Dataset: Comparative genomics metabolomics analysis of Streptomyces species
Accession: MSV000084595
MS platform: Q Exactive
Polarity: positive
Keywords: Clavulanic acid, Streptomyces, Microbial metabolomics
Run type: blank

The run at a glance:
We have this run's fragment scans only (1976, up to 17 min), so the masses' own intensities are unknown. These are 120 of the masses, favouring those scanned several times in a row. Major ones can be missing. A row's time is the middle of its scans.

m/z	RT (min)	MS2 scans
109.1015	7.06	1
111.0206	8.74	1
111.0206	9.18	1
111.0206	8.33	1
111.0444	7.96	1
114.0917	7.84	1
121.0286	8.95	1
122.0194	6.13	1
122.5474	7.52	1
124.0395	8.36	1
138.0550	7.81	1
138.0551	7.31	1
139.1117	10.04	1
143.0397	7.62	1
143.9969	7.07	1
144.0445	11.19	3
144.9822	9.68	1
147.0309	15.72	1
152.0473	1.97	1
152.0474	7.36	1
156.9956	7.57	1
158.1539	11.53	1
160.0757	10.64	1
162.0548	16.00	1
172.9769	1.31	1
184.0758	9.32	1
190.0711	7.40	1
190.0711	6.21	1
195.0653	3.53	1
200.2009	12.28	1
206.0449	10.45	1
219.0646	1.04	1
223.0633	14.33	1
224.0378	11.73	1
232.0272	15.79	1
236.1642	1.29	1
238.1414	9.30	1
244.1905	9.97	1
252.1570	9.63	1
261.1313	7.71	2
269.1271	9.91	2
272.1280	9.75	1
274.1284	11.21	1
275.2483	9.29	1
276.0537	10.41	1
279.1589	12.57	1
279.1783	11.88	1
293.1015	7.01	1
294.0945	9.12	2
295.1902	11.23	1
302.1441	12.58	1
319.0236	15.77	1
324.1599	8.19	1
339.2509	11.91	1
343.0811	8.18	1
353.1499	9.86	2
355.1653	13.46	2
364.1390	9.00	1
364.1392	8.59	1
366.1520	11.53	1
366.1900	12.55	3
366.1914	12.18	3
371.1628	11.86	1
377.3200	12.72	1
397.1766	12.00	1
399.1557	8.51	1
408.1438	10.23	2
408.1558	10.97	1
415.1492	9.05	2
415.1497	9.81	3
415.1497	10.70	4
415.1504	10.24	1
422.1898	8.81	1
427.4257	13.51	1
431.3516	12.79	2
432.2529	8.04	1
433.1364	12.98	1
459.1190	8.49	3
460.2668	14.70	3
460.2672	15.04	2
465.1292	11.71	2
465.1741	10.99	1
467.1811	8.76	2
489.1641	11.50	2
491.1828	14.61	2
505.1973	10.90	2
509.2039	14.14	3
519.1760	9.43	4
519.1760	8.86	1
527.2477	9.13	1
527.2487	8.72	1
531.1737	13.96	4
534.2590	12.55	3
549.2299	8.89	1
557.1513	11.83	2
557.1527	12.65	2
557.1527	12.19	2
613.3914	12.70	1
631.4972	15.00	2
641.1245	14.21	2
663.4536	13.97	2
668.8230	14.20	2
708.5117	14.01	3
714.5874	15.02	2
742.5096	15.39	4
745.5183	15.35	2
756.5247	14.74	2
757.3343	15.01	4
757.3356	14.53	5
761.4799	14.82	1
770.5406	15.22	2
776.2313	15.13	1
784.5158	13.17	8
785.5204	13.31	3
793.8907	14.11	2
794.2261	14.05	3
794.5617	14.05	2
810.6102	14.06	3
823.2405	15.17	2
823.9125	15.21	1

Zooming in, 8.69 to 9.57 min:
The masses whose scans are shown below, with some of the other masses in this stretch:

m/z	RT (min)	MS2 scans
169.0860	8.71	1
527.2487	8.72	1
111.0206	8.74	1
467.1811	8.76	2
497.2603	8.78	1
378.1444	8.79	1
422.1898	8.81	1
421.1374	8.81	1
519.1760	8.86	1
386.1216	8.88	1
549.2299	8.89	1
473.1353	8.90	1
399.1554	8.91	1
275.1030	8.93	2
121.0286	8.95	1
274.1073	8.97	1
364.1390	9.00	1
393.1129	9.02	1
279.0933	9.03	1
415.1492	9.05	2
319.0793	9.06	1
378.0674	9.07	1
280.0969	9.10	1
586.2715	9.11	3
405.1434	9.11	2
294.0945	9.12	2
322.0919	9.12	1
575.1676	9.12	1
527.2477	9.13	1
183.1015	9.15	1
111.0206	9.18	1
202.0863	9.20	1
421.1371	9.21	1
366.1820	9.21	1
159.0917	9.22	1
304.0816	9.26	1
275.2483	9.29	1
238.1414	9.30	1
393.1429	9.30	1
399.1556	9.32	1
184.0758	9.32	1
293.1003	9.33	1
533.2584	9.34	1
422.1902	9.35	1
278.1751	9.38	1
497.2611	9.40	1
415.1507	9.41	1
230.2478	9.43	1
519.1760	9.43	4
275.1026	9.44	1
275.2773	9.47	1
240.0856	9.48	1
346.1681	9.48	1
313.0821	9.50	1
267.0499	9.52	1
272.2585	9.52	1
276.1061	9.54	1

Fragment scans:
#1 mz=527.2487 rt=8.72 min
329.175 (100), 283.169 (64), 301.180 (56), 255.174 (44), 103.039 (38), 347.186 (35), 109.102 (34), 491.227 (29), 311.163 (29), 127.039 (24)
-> Level 4: C26H38O11 | [M+H]+.
Fragment ions:
- m/z 103.039 C4H7O3+
- m/z 109.102 C8H13+
- m/z 127.039 C6H7O3+
- m/z 255.174 C18H23O+
- m/z 283.169 C19H23O2+
- m/z 301.180 C19H25O3+
- m/z 329.175 C20H25O4+
- m/z 347.186 C20H27O5+
- m/z 491.227 C26H35O9+

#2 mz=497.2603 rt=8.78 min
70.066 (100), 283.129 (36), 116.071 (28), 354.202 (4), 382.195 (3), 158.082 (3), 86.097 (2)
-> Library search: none. Candidate ion formulas, none certain: C23H37N4O8+, score 0.28. Low-mass fragments fit 116.071 C5H10NO2+, 70.066 C4H8N+. Often a marker: 70.066 (proline immonium); isomers are possible.

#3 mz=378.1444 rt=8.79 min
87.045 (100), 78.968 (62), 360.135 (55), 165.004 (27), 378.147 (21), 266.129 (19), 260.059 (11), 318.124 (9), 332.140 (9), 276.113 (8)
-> Ion formula probably C21H20N3O4+. Confidence 0.81.
Fragment ions:
- m/z 87.045 C4H7O2+
- m/z 266.129 C16H16N3O+
- m/z 318.124 C19H16N3O2+
- m/z 332.140 C20H18N3O2+
- m/z 360.135 C21H18N3O3+
- m/z 378.147 C21H20N3O4+ precursor

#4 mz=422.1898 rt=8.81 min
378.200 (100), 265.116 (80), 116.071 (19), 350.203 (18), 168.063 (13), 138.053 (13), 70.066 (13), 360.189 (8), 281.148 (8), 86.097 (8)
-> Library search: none. Candidate ion formulas, none certain: C18H29N3NaO7+, score 0.49. Low-mass fragments fit 116.071 C5H10NO2+, 86.097 C5H12N+, 70.066 C4H8N+.

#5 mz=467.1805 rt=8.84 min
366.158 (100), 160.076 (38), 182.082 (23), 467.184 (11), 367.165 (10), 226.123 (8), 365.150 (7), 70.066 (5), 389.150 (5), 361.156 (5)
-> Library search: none. Candidate ion formulas, none certain: C25H27N2O7+, score 0.26; C17H31N4O9S+, score 0.11.

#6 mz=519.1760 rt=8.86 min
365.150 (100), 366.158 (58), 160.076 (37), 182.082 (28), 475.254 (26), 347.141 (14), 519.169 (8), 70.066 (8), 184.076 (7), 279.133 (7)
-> Ion formula probably C28H27N2O8+. Confidence 0.65.
Fragment ions:
- m/z 70.066 C4H8N+
- m/z 160.076 C10H10NO+
- m/z 182.082 C9H12NO3+
- m/z 184.076 C12H10NO+
- m/z 347.141 C21H19N2O3+
- m/z 365.150 C21H21N2O4+
- m/z 366.158 C21H22N2O4+•

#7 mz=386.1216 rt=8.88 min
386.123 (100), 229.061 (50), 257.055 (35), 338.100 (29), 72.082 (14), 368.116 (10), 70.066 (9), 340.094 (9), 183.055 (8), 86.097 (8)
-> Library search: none. No formula scored well. Low-mass fragments fit 86.097 C5H12N+. Often a marker: 86.097 (leucine or isoleucine immonium); isomers are possible.

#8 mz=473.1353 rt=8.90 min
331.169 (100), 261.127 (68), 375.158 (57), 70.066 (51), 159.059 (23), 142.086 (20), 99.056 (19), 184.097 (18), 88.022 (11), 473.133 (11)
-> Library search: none. Candidate ion formulas, none certain: C16H30N2O10PS+, score 0.54. Under C16H30N2O10PS+: assigned ions: 375.158 C16H27N2O6S+, 331.169 C15H27N2O4S+, 261.127 C11H21N2O3S+, 184.097 C9H14NO3+, 159.059 C6H11N2OS+, 142.086 C7H12NO2+, 99.056 C4H7N2O+, 88.022 C3H6NS+, 70.066 C4H8N+.

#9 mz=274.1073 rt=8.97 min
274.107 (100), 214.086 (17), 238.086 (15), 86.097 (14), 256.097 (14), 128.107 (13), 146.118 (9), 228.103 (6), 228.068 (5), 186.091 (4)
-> Ion formula C15H16NO4+; adduct and structure open. Confidence 0.99.
Fragment ions:
- m/z 186.091 C12H12NO+
- m/z 214.086 C13H12NO2+
- m/z 228.103 C14H14NO2+
- m/z 238.086 C15H12NO2+
- m/z 256.097 C15H14NO3+
- m/z 274.107 C15H16NO4+ precursor

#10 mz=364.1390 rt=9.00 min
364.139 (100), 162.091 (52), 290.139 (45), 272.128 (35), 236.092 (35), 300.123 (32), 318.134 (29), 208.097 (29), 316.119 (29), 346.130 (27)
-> Likely formula C18H21NO7 ([M+H]+, ion C18H22NO7+). Confidence 0.91.
Fragment ions:
- m/z 162.091 C10H12NO+
- m/z 208.097 C11H14NO3+
- m/z 236.092 C12H14NO4+
- m/z 272.128 C16H18NO3+
- m/z 290.139 C16H20NO4+
- m/z 316.119 C17H18NO5+
- m/z 318.134 C17H20NO5+
- m/z 346.130 C18H20NO6+
- m/z 364.139 C18H22NO7+ precursor

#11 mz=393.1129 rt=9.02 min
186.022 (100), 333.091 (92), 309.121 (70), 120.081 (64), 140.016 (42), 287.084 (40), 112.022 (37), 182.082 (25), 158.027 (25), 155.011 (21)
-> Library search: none. No formula scored well. Low-mass fragments fit 120.081 C8H10N+. Often a marker: 120.081 (phenylalanine immonium); isomers are possible.

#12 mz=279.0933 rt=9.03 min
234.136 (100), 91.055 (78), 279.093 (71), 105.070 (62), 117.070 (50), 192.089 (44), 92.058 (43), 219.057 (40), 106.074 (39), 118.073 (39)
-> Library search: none. No formula scored well.

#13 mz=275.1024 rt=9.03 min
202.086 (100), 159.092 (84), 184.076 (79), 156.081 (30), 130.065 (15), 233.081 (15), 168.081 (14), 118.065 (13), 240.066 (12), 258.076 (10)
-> Best formula C14H14N2O4 as [M+H]+; not identified further.
Fragment ions:
- m/z 118.065 C8H8N+
- m/z 130.065 C9H8N+
- m/z 156.081 C11H10N+
- m/z 159.092 C10H11N2+
- m/z 168.081 C12H10N+
- m/z 184.076 C12H10NO+
- m/z 202.086 C12H12NO2+
- m/z 233.081 C13H13O4+
- m/z 240.066 C14H10NO3+
- m/z 258.076 C14H12NO4+

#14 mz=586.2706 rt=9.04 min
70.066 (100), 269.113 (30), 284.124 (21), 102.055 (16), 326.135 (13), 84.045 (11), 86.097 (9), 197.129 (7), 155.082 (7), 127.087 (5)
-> Likely formula C25H39N5O11 ([M+H]+, ion C25H40N5O11+). Confidence 0.97. Likely class: Carboxylic acids and derivatives.
Fragment ions:
- m/z 70.066 C4H8N+
- m/z 84.045 C4H6NO+
- m/z 86.097 C5H12N+
- m/z 102.055 C4H8NO2+
- m/z 127.087 C6H11N2O+
- m/z 155.082 C7H11N2O2+
- m/z 197.129 C10H17N2O2+
- m/z 269.113 C12H17N2O5+
- m/z 284.124 C12H18N3O5+
- m/z 326.135 C14H20N3O6+

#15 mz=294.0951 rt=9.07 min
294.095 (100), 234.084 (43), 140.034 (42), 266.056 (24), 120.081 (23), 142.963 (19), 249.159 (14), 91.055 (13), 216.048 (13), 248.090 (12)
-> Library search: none. No formula scored well. Neutral losses: CH2O2 to 248.090. Low-mass fragments fit 140.034 C6H6NO3+, 120.081 C8H10N+, 91.055 C7H7+. Often a marker: 120.081 (phenylalanine immonium), 91.055 (benzyl or tropylium); isomers are possible.

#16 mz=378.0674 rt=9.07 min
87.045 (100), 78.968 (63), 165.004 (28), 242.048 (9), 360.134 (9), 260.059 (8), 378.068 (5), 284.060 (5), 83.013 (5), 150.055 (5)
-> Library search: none. Candidate ion formulas, none certain: C14H20NO7S2+, score 0.09. Low-mass fragments fit 87.045 C4H7O2+.

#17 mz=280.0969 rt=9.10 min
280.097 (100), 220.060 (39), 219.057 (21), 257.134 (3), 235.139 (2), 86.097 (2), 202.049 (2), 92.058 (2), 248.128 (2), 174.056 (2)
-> Ion formula probably C18H16OP+. The selected precursor is its M+1 isotope peak.

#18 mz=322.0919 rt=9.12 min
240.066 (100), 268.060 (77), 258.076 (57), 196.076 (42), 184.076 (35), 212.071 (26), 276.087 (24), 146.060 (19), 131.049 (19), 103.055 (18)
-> Formula only (level 4): ion C15H16NO7+; adduct uncertain.
Fragment ions:
- m/z 103.055 C8H7+
- m/z 131.049 C9H7O+
- m/z 146.060 C9H8NO+
- m/z 184.076 C12H10NO+
- m/z 196.076 C13H10NO+
- m/z 212.071 C13H10NO2+
- m/z 240.066 C14H10NO3+
- m/z 258.076 C14H12NO4+
- m/z 268.060 C15H10NO4+
- m/z 276.087 C14H14NO5+

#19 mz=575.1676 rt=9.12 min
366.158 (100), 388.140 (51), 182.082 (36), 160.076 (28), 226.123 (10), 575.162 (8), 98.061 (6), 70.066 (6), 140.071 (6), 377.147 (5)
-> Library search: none. No formula scored well. Low-mass fragments fit 140.071 C7H10NO2+, 98.061 C5H8NO+.

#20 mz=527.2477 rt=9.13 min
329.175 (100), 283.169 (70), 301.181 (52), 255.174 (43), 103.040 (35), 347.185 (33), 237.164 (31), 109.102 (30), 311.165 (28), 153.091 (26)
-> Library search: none. No formula scored well. Neutral losses: C6H12O6 to 347.185. Low-mass fragments fit 109.102 C8H13+, 103.040 C4H7O3+.

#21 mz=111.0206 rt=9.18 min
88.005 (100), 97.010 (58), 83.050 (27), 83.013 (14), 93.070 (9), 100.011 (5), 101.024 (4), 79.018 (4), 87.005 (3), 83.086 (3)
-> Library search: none. No formula scored well. Low-mass fragments fit 83.013 C4H3O2+.

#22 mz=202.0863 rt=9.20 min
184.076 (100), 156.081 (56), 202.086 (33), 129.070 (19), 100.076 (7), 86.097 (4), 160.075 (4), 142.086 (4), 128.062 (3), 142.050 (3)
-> Level 4: C12H11NO2 | [M+H]+.
Fragment ions:
- m/z 129.070 C10H9+
- m/z 156.081 C11H10N+
- m/z 184.076 C12H10NO+
- m/z 202.086 C12H12NO2+ precursor

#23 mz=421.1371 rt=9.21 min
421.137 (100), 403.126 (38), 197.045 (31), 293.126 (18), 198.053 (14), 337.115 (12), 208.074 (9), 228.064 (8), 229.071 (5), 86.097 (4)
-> Ion formula probably C21H22N2NaO6+. Confidence 0.77.
Fragment ions:
- m/z 86.097 C5H12N+
- m/z 197.045 C9H9O5+
- m/z 198.053 C10H9NNaO2+
- m/z 208.074 C12H11NNaO+
- m/z 228.064 C11H11NNaO3+
- m/z 229.071 C10H13O6+
- m/z 293.126 C15H19NO5+•
- m/z 403.126 C21H20N2NaO5+
- m/z 421.137 C21H22N2NaO6+ precursor

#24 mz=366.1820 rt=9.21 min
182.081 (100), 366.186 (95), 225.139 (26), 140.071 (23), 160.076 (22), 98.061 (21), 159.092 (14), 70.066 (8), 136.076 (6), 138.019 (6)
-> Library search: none. No formula scored well. Low-mass fragments fit 159.092 C10H11N2+, 140.071 C7H10NO2+, 138.019 C6H4NO3+, 136.076 C8H10NO+, 98.061 C5H8NO+, 70.066 C4H8N+.

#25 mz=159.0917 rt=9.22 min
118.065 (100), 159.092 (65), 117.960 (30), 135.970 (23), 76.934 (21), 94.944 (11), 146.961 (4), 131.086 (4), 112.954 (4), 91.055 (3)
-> Ion formula probably C10H11N2+. Confidence 0.59.
Fragment ions:
- m/z 118.065 C8H8N+
- m/z 159.092 C10H11N2+ precursor

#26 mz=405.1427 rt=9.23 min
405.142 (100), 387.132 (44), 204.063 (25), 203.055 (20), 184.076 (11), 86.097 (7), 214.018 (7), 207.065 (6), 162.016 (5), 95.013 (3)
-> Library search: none. No formula scored well. Low-mass fragments fit 95.013 C5H3O2+, 86.097 C5H12N+.

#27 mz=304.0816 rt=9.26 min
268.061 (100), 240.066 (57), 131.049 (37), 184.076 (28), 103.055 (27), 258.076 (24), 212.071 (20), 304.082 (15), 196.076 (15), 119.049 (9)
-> Likely formula C15H13NO6 ([M+H]+, ion C15H14NO6+). Confidence 0.83.
Fragment ions:
- m/z 103.055 C8H7+
- m/z 119.049 C8H7O+
- m/z 131.049 C9H7O+
- m/z 184.076 C12H10NO+
- m/z 196.076 C13H10NO+
- m/z 212.071 C13H10NO2+
- m/z 240.066 C14H10NO3+
- m/z 268.061 C15H10NO4+
- m/z 304.082 C15H14NO6+ precursor

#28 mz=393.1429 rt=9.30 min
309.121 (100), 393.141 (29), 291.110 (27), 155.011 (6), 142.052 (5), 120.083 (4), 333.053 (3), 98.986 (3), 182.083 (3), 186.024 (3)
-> Ion formula probably C20H22N2NaO5+. Confidence 0.70. Likely class: Isoindoles and derivatives.
Chance of each structure for C20H22N2O5 [M+Na]+:
- Speradine D, CC(=O)CC(=O)N1C(=O)C2C(Cc3cccc4c3C2(O)C(=O)N4C)C1(C)C 46%
- none of these 54%
Fragment ions:
- m/z 291.110 C16H16N2NaO2+
- m/z 309.121 C16H18N2NaO3+
- m/z 393.141 C20H22N2NaO5+ precursor

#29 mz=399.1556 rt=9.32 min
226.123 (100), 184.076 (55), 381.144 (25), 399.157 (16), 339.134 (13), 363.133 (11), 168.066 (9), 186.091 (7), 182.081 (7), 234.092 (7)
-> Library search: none. Candidate ion formulas, none certain: C21H23N2O6+, score 0.64. Top candidate: [M+H]+ of C21H22N2O6. Under C21H23N2O6+: assigned product ions: 381.144 C21H21N2O5+, 234.092 C16H12NO+, 226.123 C15H16NO+, 186.091 C12H12NO+, 184.076 C12H10NO+, 182.081 C9H12NO3+, 168.066 C8H10NO3+.

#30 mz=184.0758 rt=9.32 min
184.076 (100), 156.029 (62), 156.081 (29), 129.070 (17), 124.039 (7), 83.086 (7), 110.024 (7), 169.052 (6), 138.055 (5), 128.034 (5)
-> Ion formula probably C12H10NO+. May be an in-source fragment.

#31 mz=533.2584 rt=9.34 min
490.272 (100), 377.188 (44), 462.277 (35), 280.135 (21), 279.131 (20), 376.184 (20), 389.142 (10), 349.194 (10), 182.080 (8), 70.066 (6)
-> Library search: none. No formula scored well. Low-mass fragments fit 70.066 C4H8N+.

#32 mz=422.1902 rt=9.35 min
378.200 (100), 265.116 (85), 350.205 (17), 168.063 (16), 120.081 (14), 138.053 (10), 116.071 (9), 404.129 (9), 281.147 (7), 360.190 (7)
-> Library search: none. No formula scored well. Low-mass fragments fit 120.081 C8H10N+, 116.071 C5H10NO2+.

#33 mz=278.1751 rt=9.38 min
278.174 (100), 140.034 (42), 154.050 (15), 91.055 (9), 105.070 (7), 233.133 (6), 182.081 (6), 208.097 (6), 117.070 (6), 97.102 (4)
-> [M+H]+ of C16H23NO3. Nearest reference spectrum 2-hydroxy-6,6a,8,10-tetramethyl-6,7,8,9,10,10a-hexahydroisochromeno[4,3-c]pyridin-1-one, CC1CC(C)C2c3c(ccn(O)c3=O)OC(C)C2(C)C1; the fit is partial, so an isomer is as likely.
Fragment ions:
- m/z 140.034 C6H6NO3+
- m/z 154.050 C7H8NO3+
- m/z 182.081 C9H12NO3+
- m/z 208.097 C11H14NO3+
- m/z 278.174 C16H24NO3+ precursor

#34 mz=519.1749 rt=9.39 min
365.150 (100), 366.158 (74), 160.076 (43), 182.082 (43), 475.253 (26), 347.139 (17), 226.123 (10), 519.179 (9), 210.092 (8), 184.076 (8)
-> Ion formula probably C28H27N2O8+. Confidence 0.65.
Fragment ions:
- m/z 160.076 C10H10NO+
- m/z 182.082 C9H12NO3+
- m/z 184.076 C12H10NO+
- m/z 210.092 C14H12NO+
- m/z 226.123 C15H16NO+
- m/z 347.139 C21H19N2O3+
- m/z 365.150 C21H21N2O4+
- m/z 366.158 C21H22N2O4+•
- m/z 519.179 C28H27N2O8+ precursor

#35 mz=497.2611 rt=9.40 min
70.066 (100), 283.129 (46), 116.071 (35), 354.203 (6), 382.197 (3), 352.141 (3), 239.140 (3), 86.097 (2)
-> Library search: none. No formula scored well. Low-mass fragments fit 116.071 C5H10NO2+, 70.066 C4H8N+. Often a marker: 70.066 (proline immonium); isomers are possible.

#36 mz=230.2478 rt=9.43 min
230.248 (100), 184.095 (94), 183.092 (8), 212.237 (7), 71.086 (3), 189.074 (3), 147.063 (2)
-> Ion formula probably C14H32NO+.

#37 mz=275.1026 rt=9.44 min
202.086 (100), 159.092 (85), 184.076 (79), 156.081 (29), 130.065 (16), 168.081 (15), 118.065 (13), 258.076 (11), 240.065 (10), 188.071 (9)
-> Best formula C14H14N2O4 as [M+H]+; not identified further.
Fragment ions:
- m/z 118.065 C8H8N+
- m/z 130.065 C9H8N+
- m/z 156.081 C11H10N+
- m/z 159.092 C10H11N2+
- m/z 168.081 C12H10N+
- m/z 184.076 C12H10NO+
- m/z 188.071 C11H10NO2+
- m/z 202.086 C12H12NO2+
- m/z 240.065 C14H10NO3+
- m/z 258.076 C14H12NO4+

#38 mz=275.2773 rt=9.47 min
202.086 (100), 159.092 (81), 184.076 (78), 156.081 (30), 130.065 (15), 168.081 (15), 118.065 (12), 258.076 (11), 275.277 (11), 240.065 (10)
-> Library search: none. No formula scored well.

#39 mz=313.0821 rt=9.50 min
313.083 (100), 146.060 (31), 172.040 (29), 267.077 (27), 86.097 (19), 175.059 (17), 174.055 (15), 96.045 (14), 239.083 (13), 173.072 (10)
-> Likely formula C16H12N2O5 ([M+H]+, ion C16H13N2O5+). Confidence 0.77.
Fragment ions:
- m/z 96.045 C5H6NO+
- m/z 146.060 C9H8NO+
- m/z 172.040 C10H6NO2+
- m/z 173.072 C10H9N2O+
- m/z 174.055 C10H8NO2+
- m/z 239.083 C14H11N2O2+
- m/z 267.077 C15H11N2O3+
- m/z 313.083 C16H13N2O5+ precursor

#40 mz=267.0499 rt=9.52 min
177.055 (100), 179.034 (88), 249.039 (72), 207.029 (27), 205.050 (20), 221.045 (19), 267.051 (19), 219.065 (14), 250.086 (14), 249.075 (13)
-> Likely formula C12H10O7 ([M+H]+, ion C12H11O7+). Confidence 0.84.
Fragment ions:
- m/z 177.055 C10H9O3+
- m/z 179.034 C9H7O4+
- m/z 205.050 C11H9O4+
- m/z 207.029 C10H7O5+
- m/z 221.045 C11H9O5+
- m/z 267.051 C12H11O7+ precursor

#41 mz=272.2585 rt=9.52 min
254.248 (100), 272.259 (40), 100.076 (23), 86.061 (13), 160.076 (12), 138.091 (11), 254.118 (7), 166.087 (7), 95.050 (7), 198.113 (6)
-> Ion formula C16H34NO2+; adduct and structure open. Confidence 1.00.
Fragment ions:
- m/z 86.061 C4H8NO+
- m/z 95.050 C6H7O+
- m/z 100.076 C5H10NO+
- m/z 254.248 C16H32NO+
- m/z 272.259 C16H34NO2+ precursor

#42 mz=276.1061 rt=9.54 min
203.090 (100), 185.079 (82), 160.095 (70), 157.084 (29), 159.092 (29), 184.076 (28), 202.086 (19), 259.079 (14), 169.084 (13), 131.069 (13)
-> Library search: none. No formula scored well. Neutral losses: NH3 to 259.079.

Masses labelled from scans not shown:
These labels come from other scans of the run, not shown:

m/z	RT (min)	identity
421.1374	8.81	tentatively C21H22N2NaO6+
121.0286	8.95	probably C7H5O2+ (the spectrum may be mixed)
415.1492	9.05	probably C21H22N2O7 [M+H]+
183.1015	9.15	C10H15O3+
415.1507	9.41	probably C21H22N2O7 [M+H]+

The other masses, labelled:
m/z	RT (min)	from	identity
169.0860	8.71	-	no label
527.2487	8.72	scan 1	probably C26H38O11 [M+H]+
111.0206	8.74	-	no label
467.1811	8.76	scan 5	no label
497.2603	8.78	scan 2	no label
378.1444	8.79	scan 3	tentatively C21H20N3O4+
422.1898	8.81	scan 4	no label
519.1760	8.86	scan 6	tentatively C28H27N2O8+
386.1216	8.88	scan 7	no label
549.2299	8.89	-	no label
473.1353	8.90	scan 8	no label
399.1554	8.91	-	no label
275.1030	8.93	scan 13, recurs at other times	probably C14H14N2O4 [M+H]+ (perhaps background, or a peak's tail)
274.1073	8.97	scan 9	C15H16NO4+
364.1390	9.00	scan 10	probably C18H21NO7 [M+H]+
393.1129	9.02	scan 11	no label
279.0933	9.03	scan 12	no label
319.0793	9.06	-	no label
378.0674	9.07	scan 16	no label
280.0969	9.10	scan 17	perhaps an isotope peak of C18H16OP+
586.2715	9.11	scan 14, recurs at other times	probably C25H39N5O11 [M+H]+ (perhaps background, or a peak's tail)
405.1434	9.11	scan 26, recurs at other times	no label (perhaps background, or a peak's tail)
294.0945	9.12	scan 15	no label
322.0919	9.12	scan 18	C15H16NO7+
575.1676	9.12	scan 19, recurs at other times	no label (perhaps background, or a peak's tail)
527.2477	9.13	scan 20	no label
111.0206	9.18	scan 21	no label
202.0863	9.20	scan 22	probably C12H11NO2 [M+H]+
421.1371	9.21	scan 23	tentatively C21H22N2NaO6+
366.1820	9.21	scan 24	no label
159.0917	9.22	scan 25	tentatively C10H11N2+
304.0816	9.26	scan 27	probably C15H13NO6 [M+H]+
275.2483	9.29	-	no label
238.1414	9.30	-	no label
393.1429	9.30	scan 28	tentatively C20H22N2NaO5+
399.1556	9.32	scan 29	no label
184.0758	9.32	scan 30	tentatively C12H10NO+
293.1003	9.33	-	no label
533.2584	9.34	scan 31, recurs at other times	no label (perhaps background, or a peak's tail)
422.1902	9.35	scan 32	no label
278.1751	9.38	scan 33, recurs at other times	tentatively 2-hydroxy-6,6a,8,10-tetramethyl-6,7,8,9,10,10a-hexahydroisochromeno[4,3-c]pyridin-1-one or an isomer, C16H23NO3 [M+H]+ (perhaps background, or a peak's tail)
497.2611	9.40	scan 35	no label
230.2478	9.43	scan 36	tentatively C14H32NO+
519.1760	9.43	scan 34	tentatively C28H27N2O8+
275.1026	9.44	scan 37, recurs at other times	probably C14H14N2O4 [M+H]+ (perhaps background, or a peak's tail)
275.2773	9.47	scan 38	no label
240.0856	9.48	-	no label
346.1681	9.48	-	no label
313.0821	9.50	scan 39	probably C16H12N2O5 [M+H]+
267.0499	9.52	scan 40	probably C12H10O7 [M+H]+
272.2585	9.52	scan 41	C16H34NO2+
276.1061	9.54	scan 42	no label